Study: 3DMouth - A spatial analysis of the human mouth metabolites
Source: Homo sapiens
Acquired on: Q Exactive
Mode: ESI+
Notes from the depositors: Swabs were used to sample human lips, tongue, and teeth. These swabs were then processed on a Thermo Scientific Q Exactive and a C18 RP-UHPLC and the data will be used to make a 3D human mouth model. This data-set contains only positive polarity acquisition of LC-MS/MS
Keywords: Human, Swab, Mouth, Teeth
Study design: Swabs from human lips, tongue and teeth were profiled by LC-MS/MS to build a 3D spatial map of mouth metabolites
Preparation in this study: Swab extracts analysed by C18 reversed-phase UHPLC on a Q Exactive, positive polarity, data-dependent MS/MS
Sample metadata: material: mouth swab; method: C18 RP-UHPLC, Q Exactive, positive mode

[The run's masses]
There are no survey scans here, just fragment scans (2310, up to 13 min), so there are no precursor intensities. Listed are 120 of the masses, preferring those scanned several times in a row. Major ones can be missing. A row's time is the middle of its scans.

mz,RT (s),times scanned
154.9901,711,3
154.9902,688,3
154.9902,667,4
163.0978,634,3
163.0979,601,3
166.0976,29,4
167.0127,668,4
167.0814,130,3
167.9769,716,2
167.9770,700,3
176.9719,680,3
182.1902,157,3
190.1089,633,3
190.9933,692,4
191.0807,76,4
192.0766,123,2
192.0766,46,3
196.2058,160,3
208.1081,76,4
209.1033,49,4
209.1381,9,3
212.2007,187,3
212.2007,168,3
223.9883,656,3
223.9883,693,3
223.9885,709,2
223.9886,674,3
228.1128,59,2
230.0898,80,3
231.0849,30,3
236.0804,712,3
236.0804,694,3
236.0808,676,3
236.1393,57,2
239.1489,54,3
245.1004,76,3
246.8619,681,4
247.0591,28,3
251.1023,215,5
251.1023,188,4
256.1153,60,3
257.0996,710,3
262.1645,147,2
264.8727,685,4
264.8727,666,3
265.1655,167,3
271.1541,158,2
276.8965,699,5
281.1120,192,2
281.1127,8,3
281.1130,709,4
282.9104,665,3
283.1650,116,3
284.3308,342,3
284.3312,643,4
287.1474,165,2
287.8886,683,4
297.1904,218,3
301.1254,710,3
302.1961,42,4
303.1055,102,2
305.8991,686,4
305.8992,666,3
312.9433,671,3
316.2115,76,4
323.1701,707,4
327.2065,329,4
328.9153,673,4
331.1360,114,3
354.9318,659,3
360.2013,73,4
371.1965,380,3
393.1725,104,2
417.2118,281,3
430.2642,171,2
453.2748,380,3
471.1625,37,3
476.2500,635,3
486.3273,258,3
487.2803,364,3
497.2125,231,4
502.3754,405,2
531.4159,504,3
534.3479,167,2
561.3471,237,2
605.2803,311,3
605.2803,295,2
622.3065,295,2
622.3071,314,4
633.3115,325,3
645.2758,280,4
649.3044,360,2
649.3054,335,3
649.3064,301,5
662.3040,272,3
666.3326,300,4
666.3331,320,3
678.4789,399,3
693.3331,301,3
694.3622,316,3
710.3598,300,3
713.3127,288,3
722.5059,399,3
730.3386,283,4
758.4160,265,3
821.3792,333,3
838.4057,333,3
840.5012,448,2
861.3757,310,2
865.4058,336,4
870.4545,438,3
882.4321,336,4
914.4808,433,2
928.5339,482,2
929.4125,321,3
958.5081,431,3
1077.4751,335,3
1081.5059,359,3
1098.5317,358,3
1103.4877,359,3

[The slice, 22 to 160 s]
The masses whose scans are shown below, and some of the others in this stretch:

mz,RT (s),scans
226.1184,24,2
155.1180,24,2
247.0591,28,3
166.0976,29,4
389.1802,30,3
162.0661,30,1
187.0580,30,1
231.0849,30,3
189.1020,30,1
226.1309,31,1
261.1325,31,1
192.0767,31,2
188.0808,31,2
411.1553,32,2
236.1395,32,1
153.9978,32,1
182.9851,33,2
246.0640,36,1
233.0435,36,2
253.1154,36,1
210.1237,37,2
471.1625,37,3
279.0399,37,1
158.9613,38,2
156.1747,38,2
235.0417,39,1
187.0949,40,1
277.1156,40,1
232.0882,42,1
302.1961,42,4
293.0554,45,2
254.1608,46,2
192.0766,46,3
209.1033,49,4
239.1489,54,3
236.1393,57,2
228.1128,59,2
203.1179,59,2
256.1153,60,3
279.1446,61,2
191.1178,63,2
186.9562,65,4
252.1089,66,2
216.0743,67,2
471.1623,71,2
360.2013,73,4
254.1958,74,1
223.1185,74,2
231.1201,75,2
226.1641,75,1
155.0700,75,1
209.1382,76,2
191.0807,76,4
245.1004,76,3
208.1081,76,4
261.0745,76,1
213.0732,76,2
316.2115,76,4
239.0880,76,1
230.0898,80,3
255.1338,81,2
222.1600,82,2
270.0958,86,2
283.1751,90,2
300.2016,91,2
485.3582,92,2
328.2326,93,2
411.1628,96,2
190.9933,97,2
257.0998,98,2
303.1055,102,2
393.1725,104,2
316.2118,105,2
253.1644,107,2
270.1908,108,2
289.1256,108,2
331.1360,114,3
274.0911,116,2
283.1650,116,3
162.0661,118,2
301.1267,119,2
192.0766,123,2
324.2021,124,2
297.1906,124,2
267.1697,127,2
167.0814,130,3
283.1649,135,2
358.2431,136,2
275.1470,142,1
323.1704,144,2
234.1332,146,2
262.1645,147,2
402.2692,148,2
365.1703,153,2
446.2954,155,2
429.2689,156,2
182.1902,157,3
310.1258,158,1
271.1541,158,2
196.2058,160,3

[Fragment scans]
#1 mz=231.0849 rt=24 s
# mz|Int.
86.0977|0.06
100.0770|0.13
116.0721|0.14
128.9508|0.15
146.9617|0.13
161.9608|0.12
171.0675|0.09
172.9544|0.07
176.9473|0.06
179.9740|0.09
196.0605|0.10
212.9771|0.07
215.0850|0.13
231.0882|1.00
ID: Composition C9H12N4NaO2+; not identified further. This ion alone may not settle the call.

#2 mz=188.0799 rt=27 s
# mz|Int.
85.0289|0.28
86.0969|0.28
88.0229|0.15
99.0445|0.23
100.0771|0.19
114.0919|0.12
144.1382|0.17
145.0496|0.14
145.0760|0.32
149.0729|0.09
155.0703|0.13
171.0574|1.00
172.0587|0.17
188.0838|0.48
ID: Unknown.

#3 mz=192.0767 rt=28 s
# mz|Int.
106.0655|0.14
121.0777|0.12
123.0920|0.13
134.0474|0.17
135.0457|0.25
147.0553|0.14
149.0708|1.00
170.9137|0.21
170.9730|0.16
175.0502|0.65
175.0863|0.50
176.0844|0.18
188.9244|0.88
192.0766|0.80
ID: Ion C9H10N3O2+, likely [M+H]+ of C9H9N3O2; structure open.
Fragment ions:
106.0655 C7H8N+ (C2H2N2O2 lost)
121.0777 C7H9N2+ (C2HNO2 lost)
135.0457 C8H7O2+ (CH3N3 lost)
147.0553 C8H7N2O+ (CH3NO lost)
149.0708 C8H9N2O+ (HNCO lost)
175.0502 C9H7N2O2+ (NH3 lost)
192.0766 C9H10N3O2+ precursor

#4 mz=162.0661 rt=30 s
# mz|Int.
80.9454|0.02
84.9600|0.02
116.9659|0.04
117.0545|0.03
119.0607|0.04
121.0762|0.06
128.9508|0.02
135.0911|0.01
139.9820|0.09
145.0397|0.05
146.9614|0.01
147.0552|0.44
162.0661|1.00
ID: Composition C8H8N3O+; not identified further. A better scan would help confirm this.

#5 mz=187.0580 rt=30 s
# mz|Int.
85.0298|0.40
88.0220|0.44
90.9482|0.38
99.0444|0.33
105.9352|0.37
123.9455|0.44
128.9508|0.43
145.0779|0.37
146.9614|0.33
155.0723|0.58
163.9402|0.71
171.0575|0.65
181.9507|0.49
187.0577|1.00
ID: Not annotated.

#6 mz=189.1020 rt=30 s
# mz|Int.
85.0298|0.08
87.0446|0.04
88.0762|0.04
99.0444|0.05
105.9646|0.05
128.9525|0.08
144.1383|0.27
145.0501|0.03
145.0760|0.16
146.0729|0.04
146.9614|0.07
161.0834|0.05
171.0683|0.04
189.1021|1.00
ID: Ion C11H13N2O+, likely [M+H]+ of C11H12N2O; structure open.

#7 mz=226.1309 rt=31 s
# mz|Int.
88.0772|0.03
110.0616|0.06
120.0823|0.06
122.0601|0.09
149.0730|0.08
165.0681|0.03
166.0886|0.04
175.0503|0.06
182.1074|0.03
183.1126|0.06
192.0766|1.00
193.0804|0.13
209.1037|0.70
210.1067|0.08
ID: Tentative composition C9H16N5O2+. Much of the strong signal is not assigned to this ion.

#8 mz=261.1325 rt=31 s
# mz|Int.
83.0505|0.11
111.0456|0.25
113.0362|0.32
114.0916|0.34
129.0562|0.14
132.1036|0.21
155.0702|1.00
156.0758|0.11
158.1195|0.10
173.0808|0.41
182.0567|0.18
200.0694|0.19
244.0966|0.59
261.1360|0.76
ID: By mass alone: 158.1195 C8H16NO2+, 132.1036 C6H14NO2+, 111.0456 C6H7O2+, 83.0505 C5H7O+.

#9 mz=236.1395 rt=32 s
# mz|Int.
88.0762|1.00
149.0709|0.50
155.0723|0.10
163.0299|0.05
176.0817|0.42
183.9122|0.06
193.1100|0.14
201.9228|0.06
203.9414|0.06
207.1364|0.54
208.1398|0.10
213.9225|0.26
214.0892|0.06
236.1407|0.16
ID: Ion C12H18N3O2+, likely [M+H]+ of C12H17N3O2; structure open. A better scan would help confirm this.
Structure candidates for C12H17N3O2 [M+H]+, most likely first:
N-(3-amino-4-methylphenyl)morpholine-4-carboxamide, Cc1ccc(NC(=O)N2CCOCC2)cc1N 0.21
N-(5-amino-2-methylphenyl)morpholine-4-carboxamide, Cc1ccc(N)cc1NC(=O)N1CCOCC1 0.04
not listed 0.75
Fragment ions:
88.0762 C4H10NO+ (C8H8N2O lost)
149.0709 C8H9N2O+ (C4H9NO lost)
176.0817 C9H10N3O+ (C3H8O lost)
236.1407 C12H18N3O2+ precursor

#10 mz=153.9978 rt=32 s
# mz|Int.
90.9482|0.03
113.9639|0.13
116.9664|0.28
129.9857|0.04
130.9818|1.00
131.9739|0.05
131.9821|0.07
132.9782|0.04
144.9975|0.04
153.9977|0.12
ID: Likely inorganic or metal-containing ion.

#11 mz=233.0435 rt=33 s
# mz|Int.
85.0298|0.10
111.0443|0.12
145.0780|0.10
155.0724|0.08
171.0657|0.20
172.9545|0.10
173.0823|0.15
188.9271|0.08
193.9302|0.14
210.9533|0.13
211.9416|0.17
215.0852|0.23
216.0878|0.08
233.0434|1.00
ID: Likely inorganic or metal-containing ion. A better scan would help confirm this.

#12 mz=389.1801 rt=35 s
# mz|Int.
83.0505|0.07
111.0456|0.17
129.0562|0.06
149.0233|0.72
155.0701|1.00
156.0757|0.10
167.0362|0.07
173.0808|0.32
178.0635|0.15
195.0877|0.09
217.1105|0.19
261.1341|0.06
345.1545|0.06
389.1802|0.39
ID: Tentatively 1,4,7,14,17-pentaoxacyclotricosane-8,13,18,23-tetrone, O=C1CCCCC(=O)OCCOC(=O)CCCCC(=O)OCCOCCO1 (C18H28O9, [M+H]+).
Structure candidates for C18H28O9 [M+H]+, most likely first:
1,4,7,14,17-pentaoxacyclotricosane-8,13,18,23-tetrone, O=C1CCCCC(=O)OCCOC(=O)CCCCC(=O)OCCOCCO1 0.65
not listed 0.35
Fragment ions:
83.0505 C5H7O+
111.0456 C6H7O2+
129.0562 C6H9O3+
149.0233 C8H5O3+
173.0808 C8H13O4+
195.0877 C7H15O6+ (C11H14O3 lost)
261.1341 C12H21O6+ (C6H8O3 lost)
345.1545 C16H25O8+ (C2H4O lost)
389.1802 C18H29O9+ precursor

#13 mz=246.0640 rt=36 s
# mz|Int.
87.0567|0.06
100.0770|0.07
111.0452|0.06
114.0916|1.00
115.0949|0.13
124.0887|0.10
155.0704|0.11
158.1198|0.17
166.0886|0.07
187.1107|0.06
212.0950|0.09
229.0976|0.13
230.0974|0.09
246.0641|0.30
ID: Tentative formulas, best first: C9H13ClN3O3+, score 0.13. By mass alone: 100.0770 C5H10NO+, 87.0567 C3H7N2O+.

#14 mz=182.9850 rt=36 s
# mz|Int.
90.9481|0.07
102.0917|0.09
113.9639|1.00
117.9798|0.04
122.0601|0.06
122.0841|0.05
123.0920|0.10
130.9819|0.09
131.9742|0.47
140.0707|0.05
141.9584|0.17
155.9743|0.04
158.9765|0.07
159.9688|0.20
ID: Likely inorganic or metal-containing ion.

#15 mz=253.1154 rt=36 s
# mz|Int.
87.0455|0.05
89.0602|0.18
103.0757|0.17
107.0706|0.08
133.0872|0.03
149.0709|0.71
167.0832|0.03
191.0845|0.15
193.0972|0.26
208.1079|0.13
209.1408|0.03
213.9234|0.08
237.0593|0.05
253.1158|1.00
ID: By mass alone: 107.0706 C4H11O3+, 89.0602 C4H9O2+, 87.0455 C4H7O2+. Commonly read as 89.0602 (polyethylene glycol unit), though other structures fit.

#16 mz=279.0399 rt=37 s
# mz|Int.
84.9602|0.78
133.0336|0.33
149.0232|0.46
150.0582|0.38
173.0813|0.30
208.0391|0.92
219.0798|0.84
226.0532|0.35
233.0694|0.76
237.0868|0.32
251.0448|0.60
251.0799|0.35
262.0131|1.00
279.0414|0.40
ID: Probably not a sample metabolite as such: calcium adduct ion, CaC9H14NO5Na+.

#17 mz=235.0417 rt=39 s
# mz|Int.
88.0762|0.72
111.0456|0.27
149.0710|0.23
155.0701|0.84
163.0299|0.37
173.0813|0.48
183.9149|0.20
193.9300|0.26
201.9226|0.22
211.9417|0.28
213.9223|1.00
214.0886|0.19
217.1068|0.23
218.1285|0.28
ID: By mass alone: 111.0456 C6H7O2+.

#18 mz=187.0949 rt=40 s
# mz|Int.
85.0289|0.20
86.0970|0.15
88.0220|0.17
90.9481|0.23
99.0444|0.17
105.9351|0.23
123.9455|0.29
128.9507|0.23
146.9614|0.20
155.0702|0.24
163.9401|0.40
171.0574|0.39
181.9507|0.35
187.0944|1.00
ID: Likely inorganic or metal-containing ion.

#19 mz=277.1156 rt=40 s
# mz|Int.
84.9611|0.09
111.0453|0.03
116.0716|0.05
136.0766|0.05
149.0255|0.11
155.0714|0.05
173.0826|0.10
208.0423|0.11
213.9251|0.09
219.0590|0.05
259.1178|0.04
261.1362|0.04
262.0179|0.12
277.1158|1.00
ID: Composition C12H18N2NaO4+; not identified further. This ion alone may not settle the call.

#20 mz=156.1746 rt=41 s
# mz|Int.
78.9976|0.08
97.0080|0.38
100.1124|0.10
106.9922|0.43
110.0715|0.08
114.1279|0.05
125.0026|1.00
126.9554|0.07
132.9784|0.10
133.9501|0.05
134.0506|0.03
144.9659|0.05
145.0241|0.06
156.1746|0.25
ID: Composition C10H22N+; not identified further. Much of the strong signal is not assigned to this ion.

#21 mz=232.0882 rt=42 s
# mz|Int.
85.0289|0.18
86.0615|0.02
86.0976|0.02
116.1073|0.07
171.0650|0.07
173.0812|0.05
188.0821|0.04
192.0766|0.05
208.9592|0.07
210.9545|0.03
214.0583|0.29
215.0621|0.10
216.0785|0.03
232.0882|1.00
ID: By mass alone: 86.0976 C5H12N+, 86.0615 C4H8NO+.

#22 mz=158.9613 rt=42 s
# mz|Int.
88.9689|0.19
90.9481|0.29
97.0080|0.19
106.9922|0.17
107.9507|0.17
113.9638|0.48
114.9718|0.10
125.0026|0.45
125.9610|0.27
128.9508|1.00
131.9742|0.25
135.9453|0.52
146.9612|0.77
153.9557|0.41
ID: Likely salt cluster ion.

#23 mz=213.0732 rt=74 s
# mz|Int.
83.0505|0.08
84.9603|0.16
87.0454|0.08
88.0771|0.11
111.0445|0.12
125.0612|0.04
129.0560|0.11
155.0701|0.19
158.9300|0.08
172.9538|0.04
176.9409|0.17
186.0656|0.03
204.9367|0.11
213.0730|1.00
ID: Ion C8H14NaO5+, likely [M+Na]+ of C8H14O5; structure open.

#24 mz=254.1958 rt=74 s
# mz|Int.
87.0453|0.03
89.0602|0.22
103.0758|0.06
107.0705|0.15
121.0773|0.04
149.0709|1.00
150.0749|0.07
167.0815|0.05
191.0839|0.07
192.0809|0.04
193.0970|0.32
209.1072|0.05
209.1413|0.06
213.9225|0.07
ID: Tentative composition C11H28NO5+. A better scan would help confirm this. Much of the strong signal is not assigned to this ion.

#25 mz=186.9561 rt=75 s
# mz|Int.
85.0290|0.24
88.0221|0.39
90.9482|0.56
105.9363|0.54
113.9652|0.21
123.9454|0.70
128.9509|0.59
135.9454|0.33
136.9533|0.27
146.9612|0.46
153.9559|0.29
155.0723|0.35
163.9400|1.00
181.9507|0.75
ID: Likely inorganic or metal-containing ion.

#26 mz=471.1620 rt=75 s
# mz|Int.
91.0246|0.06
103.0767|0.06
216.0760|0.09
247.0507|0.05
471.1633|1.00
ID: Tentatively 1,4,7,14,17,20-hexaoxacyclohexacosane-8,13,21,26-tetrone, O=C1CCCCC(=O)OCCOCCOC(=O)CCCCC(=O)OCCOCCO1 (C20H32O10, [M+K]+). Class: Carboxylic acids and derivatives. This ion alone may not settle the call.
Fragment ions:
103.0767 C5H11O2+
247.0507 C15H12KO+
471.1633 C20H32KO10+ precursor

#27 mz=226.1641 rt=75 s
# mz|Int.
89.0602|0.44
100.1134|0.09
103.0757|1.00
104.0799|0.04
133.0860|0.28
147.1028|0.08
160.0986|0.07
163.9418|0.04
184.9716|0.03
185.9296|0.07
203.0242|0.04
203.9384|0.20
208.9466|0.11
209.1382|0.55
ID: Likely COCCOCCOCCOCCO (C9H20O5, [M+NH4]+). Class: Organooxygen compounds.
Structure candidates for C9H20O5 [M+NH4]+, most likely first:
COCCOCCOCCOCCO 0.81
not listed 0.19
Fragment ions:
89.0602 C4H9O2+
103.0757 C5H11O2+ from *CCOCCOC
147.1028 C7H15O3+ from *CCOCCOCCOC
160.0986 C7H14NO3+
209.1382 C9H21O5+ (NH3 lost)

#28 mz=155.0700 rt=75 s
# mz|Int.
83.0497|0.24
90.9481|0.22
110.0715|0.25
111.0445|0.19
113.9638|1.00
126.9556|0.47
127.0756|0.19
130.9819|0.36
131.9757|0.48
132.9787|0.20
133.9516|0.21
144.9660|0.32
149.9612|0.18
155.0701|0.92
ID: Composition C8H11O3+; not identified further. May be an in-source fragment. Much of the strong signal is not assigned to this ion.

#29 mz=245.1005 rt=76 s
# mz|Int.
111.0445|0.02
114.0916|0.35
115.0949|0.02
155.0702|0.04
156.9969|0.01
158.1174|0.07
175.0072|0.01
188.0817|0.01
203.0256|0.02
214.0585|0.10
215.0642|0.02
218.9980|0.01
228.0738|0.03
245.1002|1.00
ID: Tentative composition C10H14N4NaO2+. A better scan would help confirm this.
Fragment ions:
111.0445 C6H7O2+ (C4H7N4Na lost)
114.0916 C6H12NO+ (C4H2N3NaO lost)
214.0585 C9H9N3NaO2+ (CH5N lost)
228.0738 C10H11N3NaO2+ (NH3 lost)
245.1002 C10H14N4NaO2+ precursor

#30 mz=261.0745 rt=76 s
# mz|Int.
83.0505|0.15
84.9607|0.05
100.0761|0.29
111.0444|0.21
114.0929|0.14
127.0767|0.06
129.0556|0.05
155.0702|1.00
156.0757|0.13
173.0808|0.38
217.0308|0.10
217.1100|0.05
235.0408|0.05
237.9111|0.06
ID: By mass alone: 114.0929 C6H12NO+, 83.0505 C5H7O+.

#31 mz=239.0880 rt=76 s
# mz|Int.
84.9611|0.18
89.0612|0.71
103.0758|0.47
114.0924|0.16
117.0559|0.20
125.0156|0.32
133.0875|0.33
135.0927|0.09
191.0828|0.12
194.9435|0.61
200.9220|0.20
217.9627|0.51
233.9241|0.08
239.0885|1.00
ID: Composition C10H16NaO5+; not identified further. This ion alone may not settle the call.

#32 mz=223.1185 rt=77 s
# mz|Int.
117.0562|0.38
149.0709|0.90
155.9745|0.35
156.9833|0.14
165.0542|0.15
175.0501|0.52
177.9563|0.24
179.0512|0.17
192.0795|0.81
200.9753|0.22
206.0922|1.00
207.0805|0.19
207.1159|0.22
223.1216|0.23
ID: Neutral losses: NH3 to 206.0922.

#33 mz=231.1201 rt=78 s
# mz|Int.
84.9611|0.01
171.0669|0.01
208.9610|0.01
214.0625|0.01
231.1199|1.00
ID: Appears at about the same time as scan 27, and the two masses fit one molecule, C9H20O5, as [M+NH4]+ there and [M+Na]+ here. So this ion is probably C9H20NaO5+.

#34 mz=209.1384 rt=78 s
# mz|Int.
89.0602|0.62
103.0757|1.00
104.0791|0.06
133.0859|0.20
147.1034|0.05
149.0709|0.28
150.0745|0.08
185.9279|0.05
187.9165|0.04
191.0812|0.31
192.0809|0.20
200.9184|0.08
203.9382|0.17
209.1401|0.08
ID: Elutes with scan 27, and the two masses fit one molecule, C9H20O5, as [M+NH4]+ there and [M+H]+ here. Tentatively COCCOCCOCCOCCO or a related isomer (C9H20O5, [M+H]+). Class: Organooxygen compounds.
Structure candidates for C9H20O5 [M+H]+, most likely first:
COCCOCCOCCOCCO 0.34
not listed 0.66
Fragment ions:
89.0602 C4H9O2+ (C5H12O3 lost)
103.0757 C5H11O2+ (C4H10O3 lost)
147.1034 C7H15O3+ (C2H6O2 lost)
209.1401 C9H21O5+ precursor

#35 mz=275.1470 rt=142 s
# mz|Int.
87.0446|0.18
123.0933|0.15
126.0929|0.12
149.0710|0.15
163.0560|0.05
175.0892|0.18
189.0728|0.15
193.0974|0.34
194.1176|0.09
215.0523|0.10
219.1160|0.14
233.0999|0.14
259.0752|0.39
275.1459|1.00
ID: Tentative composition C11H24NaO6+. This ion alone may not settle the call. Much of the strong signal is not assigned to this ion.

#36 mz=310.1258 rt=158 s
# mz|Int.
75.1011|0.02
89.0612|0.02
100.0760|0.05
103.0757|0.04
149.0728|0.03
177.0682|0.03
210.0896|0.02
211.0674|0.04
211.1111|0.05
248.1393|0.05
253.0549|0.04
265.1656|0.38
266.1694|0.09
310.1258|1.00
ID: By mass alone: 89.0612 C4H9O2+.

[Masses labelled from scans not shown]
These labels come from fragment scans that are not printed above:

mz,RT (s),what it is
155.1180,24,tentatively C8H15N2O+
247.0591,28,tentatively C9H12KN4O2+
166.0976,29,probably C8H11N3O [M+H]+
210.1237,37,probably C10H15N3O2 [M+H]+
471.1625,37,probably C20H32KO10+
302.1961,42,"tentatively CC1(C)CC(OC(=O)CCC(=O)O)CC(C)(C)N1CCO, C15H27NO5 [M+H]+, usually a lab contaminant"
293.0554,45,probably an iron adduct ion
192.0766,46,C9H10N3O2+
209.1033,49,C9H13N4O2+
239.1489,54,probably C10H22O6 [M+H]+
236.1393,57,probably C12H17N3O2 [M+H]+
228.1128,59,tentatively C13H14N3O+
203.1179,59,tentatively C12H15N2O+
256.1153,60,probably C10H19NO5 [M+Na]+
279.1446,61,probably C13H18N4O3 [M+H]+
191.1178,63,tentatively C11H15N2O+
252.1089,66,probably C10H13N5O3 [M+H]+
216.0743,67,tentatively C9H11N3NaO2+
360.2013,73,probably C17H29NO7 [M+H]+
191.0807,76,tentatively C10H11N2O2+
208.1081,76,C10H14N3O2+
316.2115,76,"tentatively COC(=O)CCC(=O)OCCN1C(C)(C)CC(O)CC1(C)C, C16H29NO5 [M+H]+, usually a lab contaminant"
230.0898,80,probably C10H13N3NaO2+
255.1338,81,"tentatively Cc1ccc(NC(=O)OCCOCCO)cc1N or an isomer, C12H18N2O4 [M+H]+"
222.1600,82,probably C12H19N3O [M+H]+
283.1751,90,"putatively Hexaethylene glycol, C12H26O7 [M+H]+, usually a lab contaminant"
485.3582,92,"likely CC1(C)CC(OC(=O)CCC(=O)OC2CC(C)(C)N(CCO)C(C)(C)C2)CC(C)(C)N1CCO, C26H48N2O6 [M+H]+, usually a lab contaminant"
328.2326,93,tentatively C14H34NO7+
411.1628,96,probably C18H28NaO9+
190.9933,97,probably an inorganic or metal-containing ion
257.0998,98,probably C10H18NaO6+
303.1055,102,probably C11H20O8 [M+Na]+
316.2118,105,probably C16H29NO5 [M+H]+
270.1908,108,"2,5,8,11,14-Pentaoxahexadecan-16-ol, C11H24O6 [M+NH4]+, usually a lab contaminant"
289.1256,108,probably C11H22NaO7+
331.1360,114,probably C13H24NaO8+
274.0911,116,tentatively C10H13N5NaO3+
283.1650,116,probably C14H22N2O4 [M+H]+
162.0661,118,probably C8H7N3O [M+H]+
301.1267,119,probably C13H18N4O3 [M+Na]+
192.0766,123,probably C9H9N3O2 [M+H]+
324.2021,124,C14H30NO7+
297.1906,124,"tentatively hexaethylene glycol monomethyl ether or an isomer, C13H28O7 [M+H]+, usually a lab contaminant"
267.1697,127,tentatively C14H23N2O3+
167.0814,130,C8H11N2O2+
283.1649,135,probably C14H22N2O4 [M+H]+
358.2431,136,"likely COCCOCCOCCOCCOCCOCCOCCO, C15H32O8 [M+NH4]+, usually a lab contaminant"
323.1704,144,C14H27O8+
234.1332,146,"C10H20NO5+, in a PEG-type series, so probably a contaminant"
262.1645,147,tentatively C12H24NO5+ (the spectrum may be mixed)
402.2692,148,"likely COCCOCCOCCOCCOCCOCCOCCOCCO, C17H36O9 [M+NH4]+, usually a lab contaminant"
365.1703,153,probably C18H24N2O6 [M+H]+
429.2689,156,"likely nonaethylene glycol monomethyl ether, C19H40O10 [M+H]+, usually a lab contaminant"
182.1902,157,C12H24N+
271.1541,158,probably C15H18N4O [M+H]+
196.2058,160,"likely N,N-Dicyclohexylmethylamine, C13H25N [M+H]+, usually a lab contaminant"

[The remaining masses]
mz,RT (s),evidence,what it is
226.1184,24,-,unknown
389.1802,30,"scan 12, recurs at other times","tentatively 1,4,7,14,17-pentaoxacyclotricosane-8,13,18,23-tetrone, C18H28O9 [M+H]+, usually a lab contaminant (perhaps background, or a peak's tail)"
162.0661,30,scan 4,probably C8H8N3O+
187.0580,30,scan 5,unknown
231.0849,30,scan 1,probably C9H12N4NaO2+
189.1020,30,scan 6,probably C11H12N2O [M+H]+
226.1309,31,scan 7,tentatively C9H16N5O2+ (the spectrum may be mixed)
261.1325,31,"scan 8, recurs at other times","unknown (perhaps background, or a peak's tail)"
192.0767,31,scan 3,probably C9H9N3O2 [M+H]+
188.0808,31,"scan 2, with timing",probably [M+Na]+ of the molecule that gives 166.0976 (C8H11N3O)
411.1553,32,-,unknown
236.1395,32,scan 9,probably C12H17N3O2 [M+H]+
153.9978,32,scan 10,probably an inorganic or metal-containing ion
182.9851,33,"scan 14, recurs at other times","probably an inorganic or metal-containing ion (perhaps background, or a peak's tail)"
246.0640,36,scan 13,unknown
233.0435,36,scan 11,probably an inorganic or metal-containing ion
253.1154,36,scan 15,unknown
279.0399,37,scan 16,probably a calcium adduct ion
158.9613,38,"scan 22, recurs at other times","probably a salt cluster ion (perhaps background, or a peak's tail)"
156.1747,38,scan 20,probably C10H22N+ (the spectrum may be mixed)
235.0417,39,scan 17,unknown
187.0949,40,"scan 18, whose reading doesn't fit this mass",unknown
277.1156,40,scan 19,probably C12H18N2NaO4+
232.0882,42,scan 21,unknown
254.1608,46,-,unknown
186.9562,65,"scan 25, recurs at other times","probably an inorganic or metal-containing ion (perhaps background, or a peak's tail)"
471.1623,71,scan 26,"tentatively 1,4,7,14,17,20-hexaoxacyclohexacosane-8,13,21,26-tetrone, C20H32O10 [M+K]+, usually a lab contaminant"
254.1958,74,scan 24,tentatively C11H28NO5+ (the spectrum may be mixed)
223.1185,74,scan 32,unknown
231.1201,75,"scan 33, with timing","probably [M+Na]+ of the molecule that gives 226.1641 (likely COCCOCCOCCOCCO), usually a lab contaminant"
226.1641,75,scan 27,"likely COCCOCCOCCOCCO, C9H20O5 [M+NH4]+, usually a lab contaminant"
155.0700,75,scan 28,probably C8H11O3+ (the spectrum may be mixed)
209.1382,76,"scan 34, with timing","probably [M+H]+ of the molecule that gives 226.1641 (likely COCCOCCOCCOCCO), usually a lab contaminant"
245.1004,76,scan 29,tentatively C10H14N4NaO2+
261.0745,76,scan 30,unknown
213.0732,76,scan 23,probably C8H14O5 [M+Na]+
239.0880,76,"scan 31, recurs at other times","probably C10H16NaO5+ (perhaps background, or a peak's tail)"
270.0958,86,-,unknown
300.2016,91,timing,"probably [M+NH4]+ of the molecule that gives 283.1751 (putatively Hexaethylene glycol), usually a lab contaminant"
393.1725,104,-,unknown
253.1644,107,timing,"probably [M+H]+ of the molecule that gives 270.1908 (2,5,8,11,14-Pentaoxahexadecan-16-ol), usually a lab contaminant"
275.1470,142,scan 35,tentatively C11H24NaO6+ (the spectrum may be mixed)
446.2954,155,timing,"probably [M+NH4]+ of the molecule that gives 429.2689 (likely nonaethylene glycol monomethyl ether), usually a lab contaminant"
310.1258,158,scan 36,unknown

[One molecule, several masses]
- At 29 s, 2 masses probably come from one molecule, C8H11N3O: 166.0976 [M+H]+ and 188.0808 [M+Na]+.
- At 75 s, 3 masses probably come from one molecule, likely COCCOCCOCCOCCO (C9H20O5), usually a lab contaminant: 226.1641 [M+NH4]+, 209.1382 [M+H]+ and 231.1201 [M+Na]+.
- At 90 s, 2 masses probably come from one molecule, putatively Hexaethylene glycol (C12H26O7), usually a lab contaminant: 283.1751 [M+H]+ and 300.2016 [M+NH4]+.
- At 108 s, 2 masses probably come from one molecule, 2,5,8,11,14-Pentaoxahexadecan-16-ol (C11H24O6), usually a lab contaminant: 270.1908 [M+NH4]+ and 253.1644 [M+H]+.
- At 156 s, 2 masses probably come from one molecule, likely nonaethylene glycol monomethyl ether (C19H40O10), usually a lab contaminant: 429.2689 [M+H]+ and 446.2954 [M+NH4]+.